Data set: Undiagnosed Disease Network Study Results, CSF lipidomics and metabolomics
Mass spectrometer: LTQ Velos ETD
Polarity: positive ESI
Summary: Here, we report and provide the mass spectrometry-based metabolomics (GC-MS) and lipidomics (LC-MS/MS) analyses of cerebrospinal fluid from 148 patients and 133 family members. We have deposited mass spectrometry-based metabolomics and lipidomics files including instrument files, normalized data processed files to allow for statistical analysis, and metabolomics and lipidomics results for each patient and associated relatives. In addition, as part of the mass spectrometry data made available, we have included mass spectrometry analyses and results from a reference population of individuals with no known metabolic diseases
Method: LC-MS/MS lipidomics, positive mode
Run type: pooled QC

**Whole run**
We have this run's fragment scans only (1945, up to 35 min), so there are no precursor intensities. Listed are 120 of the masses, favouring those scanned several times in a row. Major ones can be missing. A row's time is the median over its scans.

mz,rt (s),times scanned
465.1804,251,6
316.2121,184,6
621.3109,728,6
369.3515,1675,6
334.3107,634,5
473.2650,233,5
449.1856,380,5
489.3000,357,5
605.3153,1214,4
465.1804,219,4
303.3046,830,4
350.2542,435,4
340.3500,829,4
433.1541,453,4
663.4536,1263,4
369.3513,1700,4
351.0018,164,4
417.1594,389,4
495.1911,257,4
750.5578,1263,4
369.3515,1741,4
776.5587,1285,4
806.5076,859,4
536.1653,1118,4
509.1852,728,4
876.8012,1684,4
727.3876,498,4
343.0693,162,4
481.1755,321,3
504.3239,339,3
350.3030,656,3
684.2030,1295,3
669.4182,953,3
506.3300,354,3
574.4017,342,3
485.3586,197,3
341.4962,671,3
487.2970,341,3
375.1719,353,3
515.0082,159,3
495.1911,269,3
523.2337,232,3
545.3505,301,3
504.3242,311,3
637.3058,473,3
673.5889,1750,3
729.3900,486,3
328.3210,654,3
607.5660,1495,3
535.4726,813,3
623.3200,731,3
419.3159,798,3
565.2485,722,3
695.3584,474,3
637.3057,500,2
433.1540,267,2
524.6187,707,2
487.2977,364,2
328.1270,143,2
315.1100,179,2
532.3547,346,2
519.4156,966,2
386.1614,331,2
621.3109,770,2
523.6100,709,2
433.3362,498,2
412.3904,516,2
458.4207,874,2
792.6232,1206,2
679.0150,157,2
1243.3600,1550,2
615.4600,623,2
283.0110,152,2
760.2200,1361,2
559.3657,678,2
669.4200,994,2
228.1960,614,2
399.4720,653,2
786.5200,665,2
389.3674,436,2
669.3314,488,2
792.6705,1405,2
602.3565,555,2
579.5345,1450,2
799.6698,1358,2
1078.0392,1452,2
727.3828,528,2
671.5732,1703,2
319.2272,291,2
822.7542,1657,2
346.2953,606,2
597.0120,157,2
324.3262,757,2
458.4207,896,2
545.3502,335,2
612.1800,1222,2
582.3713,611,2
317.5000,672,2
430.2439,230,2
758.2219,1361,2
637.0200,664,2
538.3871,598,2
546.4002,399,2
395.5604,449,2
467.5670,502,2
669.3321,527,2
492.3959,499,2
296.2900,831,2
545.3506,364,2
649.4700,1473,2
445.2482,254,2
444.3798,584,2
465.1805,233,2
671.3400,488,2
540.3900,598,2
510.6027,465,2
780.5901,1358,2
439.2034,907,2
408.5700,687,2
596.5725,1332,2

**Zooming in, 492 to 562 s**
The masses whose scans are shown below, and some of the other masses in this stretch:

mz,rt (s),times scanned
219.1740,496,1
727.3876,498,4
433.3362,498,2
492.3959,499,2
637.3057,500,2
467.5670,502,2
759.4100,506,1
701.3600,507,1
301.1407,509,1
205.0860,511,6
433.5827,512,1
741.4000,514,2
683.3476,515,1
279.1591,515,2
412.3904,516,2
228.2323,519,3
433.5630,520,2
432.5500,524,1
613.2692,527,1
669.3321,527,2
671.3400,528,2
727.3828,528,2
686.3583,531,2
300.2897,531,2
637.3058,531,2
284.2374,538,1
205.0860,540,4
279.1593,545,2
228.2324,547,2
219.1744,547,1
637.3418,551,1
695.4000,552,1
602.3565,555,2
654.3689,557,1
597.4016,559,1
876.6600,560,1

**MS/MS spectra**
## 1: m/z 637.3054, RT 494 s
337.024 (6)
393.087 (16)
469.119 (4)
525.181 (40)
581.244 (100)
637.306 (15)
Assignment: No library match. Tentative formulas, best first: C33H51O8P2+, score 0.44. Losses from the precursor: C4H8 to 581.244.

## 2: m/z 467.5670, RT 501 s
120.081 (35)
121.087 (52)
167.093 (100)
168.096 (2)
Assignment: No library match. Formula: undetermined. Fragments with one fitting formula: 167.093 C7H11N4O+, 120.081 C8H10N+.

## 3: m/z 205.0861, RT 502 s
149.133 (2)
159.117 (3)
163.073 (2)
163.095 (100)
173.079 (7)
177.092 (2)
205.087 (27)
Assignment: Tentative composition C12H13O3+. This scan alone may not settle the call.

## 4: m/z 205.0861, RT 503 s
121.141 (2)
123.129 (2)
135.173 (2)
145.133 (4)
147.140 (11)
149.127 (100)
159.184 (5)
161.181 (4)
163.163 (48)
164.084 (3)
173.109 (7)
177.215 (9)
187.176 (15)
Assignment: Tentative composition C12H13O3+. This scan alone may not settle the call. Some main peaks are unassigned, so the spectrum may be mixed.

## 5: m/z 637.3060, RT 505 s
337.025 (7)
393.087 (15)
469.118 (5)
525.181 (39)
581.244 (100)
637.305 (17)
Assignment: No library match. Tentative formulas, best first: C29H49O15+, score 0.85. If right, neutral C29H48O15, [M+H]+. If C29H49O15+: assigned ions: 581.244 C25H41O15+, 525.181 C21H33O15+, 469.118 C17H25O15+, 393.087 C11H21O15+. Losses from the precursor: C4H8 to 581.244.

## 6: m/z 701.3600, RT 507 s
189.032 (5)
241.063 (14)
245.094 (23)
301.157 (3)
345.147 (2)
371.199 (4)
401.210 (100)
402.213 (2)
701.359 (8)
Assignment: Tentative composition C35H59O10P2+.
Assigned peaks:
- 189.032 = C7H10O4P+
- 241.063 = C11H14O4P+
- 245.094 = C11H18O4P+
- 401.210 = C20H34O6P+
- 701.359 = C35H59O10P2+ (precursor)

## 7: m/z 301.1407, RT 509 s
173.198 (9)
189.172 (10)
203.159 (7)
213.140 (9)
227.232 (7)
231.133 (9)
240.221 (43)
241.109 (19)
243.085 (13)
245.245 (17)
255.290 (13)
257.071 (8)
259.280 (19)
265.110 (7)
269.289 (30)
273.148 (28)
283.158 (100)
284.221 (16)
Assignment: Composition C16H22NaO4+; not identified further. Another ion of the same compound would help confirm this.

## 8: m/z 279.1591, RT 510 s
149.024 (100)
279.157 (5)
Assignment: Likely formula C16H22O4 ([M+H]+, ion C16H23O4+).
Assigned peaks:
- 149.024 = C8H5O3+
- 279.157 = C16H23O4+ (precursor)

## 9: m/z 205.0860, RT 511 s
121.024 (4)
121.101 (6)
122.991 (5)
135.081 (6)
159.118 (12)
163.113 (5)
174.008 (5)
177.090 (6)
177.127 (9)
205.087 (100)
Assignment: Tentative composition C12H13O3+. This scan alone may not settle the call.

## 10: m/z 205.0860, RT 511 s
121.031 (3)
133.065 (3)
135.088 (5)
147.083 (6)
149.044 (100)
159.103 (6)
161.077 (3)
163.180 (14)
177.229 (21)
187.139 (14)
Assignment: Tentative composition C12H13O3+. This scan alone may not settle the call. Some main peaks are unassigned, so the spectrum may be mixed.

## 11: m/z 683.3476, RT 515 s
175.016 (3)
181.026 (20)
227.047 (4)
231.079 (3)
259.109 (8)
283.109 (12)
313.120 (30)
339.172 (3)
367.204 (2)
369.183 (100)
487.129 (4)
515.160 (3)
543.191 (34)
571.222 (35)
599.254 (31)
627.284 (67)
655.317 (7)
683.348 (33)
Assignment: Tentative composition C35H57O9P2+. Another ion of the same compound would help confirm this.
Assigned peaks:
- 181.026 = C5H10O5P+
- 259.109 = C12H20O4P+
- 283.109 = C14H20O4P+
- 313.120 = C15H22O5P+
- 369.183 = C19H30O5P+
- 487.129 = C21H29O9P2+
- 543.191 = C25H37O9P2+
- 571.222 = C27H41O9P2+
- 599.254 = C29H45O9P2+
- 627.284 = C31H49O9P2+
- 655.317 = C33H53O9P2+
- 683.348 = C35H57O9P2+ (precursor)

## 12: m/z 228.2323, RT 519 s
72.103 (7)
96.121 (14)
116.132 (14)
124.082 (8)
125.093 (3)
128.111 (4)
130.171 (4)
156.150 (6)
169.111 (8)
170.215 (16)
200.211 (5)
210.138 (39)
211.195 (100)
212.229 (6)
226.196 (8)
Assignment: Composition C14H30NO+; not identified further. This scan alone may not settle the call. Some main peaks are unassigned, so the spectrum may be mixed.

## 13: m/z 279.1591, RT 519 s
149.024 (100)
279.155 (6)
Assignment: [M+H]+ of C16H22O4; a weak lead is Dibutyl phthalate, CCCCOC(=O)c1ccccc1C(=O)OCCCC or something close to it. Likely class: Benzene and substituted derivatives.
Assigned peaks:
- 149.024 = C8H5O3+

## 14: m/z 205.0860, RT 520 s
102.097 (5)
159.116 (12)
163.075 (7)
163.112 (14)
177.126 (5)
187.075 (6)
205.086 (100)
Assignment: Tentative composition C12H13O3+. This scan alone may not settle the call.

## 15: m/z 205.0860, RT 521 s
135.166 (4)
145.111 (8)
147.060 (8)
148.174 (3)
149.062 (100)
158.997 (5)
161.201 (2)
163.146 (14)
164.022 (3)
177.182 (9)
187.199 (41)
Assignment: Tentative composition C12H13O3+. This scan alone may not settle the call. Some main peaks are unassigned, so the spectrum may be mixed.

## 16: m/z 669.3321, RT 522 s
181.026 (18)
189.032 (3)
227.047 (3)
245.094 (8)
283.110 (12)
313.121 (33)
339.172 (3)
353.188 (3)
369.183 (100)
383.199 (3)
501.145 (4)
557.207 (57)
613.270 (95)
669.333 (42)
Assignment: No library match. Tentative formulas, best first: C34H55O9P2+, score 0.19. Losses from the precursor: C4H8 to 613.270.

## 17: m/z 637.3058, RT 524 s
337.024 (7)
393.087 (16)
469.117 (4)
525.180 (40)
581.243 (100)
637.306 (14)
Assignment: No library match. Tentative formulas, best first: C28H46N4NaO11+, score 0.35. Losses from the precursor: C4H8 to 581.243.

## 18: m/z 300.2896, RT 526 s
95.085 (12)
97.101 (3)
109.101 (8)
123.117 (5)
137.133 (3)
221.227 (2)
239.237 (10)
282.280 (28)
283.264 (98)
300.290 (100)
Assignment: [M+H]+ of C18H37NO2; probably Palmitoylethanolamide, CCCCCCCCCCCCCCCC(=O)NCCO or a near isomer.
Assigned peaks:
- 95.085 = C7H11+
- 109.101 = C8H13+
- 123.117 = C9H15+
- 239.237 = C16H31O+
- 282.280 = C18H36NO+
- 283.264 = C18H35O2+
- 300.290 = C18H38NO2+ (precursor)

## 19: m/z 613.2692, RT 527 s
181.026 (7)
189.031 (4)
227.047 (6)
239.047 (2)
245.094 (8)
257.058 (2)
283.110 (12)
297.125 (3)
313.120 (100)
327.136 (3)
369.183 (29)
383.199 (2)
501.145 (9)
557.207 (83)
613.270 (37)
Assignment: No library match. Tentative formulas, best first: C30H47O9P2+, score 0.39; C35H43NaO6P+, score 0.09. Losses from the precursor: C4H8 to 557.207.

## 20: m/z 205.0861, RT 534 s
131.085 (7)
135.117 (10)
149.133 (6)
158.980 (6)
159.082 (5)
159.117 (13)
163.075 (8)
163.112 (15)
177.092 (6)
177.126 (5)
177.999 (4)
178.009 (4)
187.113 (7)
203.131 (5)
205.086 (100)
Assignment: Tentative composition C12H13O3+. This scan alone may not settle the call.

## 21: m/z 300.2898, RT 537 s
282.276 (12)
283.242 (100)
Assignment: Composition C18H38NO2+; not identified further. Some main peaks are unassigned, so the spectrum may be mixed.

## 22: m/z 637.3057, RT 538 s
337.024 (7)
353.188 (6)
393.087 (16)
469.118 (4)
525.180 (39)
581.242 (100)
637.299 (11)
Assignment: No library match. Tentative formulas, best first: C33H51O8P2+, score 0.33. Losses from the precursor: C4H8 to 581.242.

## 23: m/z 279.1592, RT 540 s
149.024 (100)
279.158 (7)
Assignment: [M+H]+ of C16H22O4; a weak lead is Dibutyl phthalate, CCCCOC(=O)c1ccccc1C(=O)OCCCC or something close to it.
Assigned peaks:
- 149.024 = C8H5O3+
- 279.158 = C16H23O4+ (precursor)

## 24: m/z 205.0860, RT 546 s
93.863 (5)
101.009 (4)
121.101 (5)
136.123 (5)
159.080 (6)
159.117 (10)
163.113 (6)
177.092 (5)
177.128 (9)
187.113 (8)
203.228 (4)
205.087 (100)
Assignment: Tentative composition C12H13O3+. This scan alone may not settle the call.

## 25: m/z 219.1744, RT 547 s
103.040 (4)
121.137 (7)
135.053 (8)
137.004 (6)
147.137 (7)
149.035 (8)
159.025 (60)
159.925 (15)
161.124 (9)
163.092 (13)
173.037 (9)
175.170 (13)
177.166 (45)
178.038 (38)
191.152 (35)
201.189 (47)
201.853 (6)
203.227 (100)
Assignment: Tentative composition C15H23O+. This scan alone may not settle the call. Some main peaks are unassigned, so the spectrum may be mixed.

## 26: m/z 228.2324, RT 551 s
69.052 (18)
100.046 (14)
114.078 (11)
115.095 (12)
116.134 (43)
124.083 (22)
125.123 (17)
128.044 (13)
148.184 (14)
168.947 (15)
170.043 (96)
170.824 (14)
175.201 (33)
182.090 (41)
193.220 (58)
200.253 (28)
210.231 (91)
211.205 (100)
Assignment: Tentative composition C14H30NO+.

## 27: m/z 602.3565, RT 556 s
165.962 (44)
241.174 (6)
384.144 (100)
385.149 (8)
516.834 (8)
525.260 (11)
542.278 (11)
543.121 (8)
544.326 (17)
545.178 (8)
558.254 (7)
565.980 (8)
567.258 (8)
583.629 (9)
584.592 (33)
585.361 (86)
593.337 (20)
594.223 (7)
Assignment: Composition C34H49N3NaO5+; not identified further. This scan alone may not settle the call.

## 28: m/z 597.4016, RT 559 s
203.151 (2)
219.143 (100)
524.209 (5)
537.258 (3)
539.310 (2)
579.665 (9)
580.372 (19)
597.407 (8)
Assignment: Composition C34H53N4O5+; not identified further. Another ion of the same compound would help confirm this.

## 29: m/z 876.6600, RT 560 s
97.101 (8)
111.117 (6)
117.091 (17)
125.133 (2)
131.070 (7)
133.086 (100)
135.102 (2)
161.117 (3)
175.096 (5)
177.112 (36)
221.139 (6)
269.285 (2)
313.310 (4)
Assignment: Likely formula C44H90O15 ([M+NH4]+, ion C44H94NO15+).
Assigned peaks:
- 97.101 = C7H13+
- 111.117 = C8H15+
- 117.091 = C6H13O2+
- 131.070 = C6H11O3+
- 133.086 = C6H13O3+
- 175.096 = C8H15O4+
- 177.112 = C8H17O4+
- 221.139 = C10H21O5+
Ranked candidates for C44H90O15 [M+NH4]+:
- CCCCCCCCCCCCCCCCOCCOCCOCCOCCOCCOCCOCCOCCOCCOCCOCCOCCOCCOCCO (0.48)
- none of these (0.52)

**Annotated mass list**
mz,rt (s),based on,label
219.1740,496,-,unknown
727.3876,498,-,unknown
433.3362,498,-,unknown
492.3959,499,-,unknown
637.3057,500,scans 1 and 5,unknown
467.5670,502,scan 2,unknown
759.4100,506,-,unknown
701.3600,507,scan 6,tentatively C35H59O10P2+
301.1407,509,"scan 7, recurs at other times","probably C16H22NaO4+ (perhaps background, or a peak's tail)"
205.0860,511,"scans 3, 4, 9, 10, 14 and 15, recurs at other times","tentatively C12H13O3+ (perhaps background, or a peak's tail)"
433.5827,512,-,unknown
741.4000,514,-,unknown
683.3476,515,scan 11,tentatively C35H57O9P2+
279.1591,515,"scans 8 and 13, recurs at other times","tentatively Dibutyl phthalate or an isomer, C16H22O4 [M+H]+, usually a lab contaminant (perhaps background, or a peak's tail)"
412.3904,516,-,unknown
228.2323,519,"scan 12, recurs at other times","probably C14H30NO+ (the spectrum may be mixed) (perhaps background, or a peak's tail)"
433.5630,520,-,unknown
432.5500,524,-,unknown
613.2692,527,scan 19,unknown
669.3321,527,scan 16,unknown
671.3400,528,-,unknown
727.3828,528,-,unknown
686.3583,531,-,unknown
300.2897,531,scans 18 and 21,"likely Palmitoylethanolamide or an isomer, C18H37NO2 [M+H]+"
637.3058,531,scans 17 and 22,unknown
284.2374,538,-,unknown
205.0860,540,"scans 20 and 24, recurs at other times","tentatively C12H13O3+ (perhaps background, or a peak's tail)"
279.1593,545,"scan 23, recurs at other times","tentatively Dibutyl phthalate or an isomer, C16H22O4 [M+H]+, usually a lab contaminant (perhaps background, or a peak's tail)"
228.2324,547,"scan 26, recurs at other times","tentatively C14H30NO+ (perhaps background, or a peak's tail)"
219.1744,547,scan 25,tentatively C15H23O+ (the spectrum may be mixed)
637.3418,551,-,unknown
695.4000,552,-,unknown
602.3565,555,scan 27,probably C34H49N3NaO5+
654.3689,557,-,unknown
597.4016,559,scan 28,probably C34H53N4O5+
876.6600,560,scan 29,probably C44H90O15 [M+NH4]+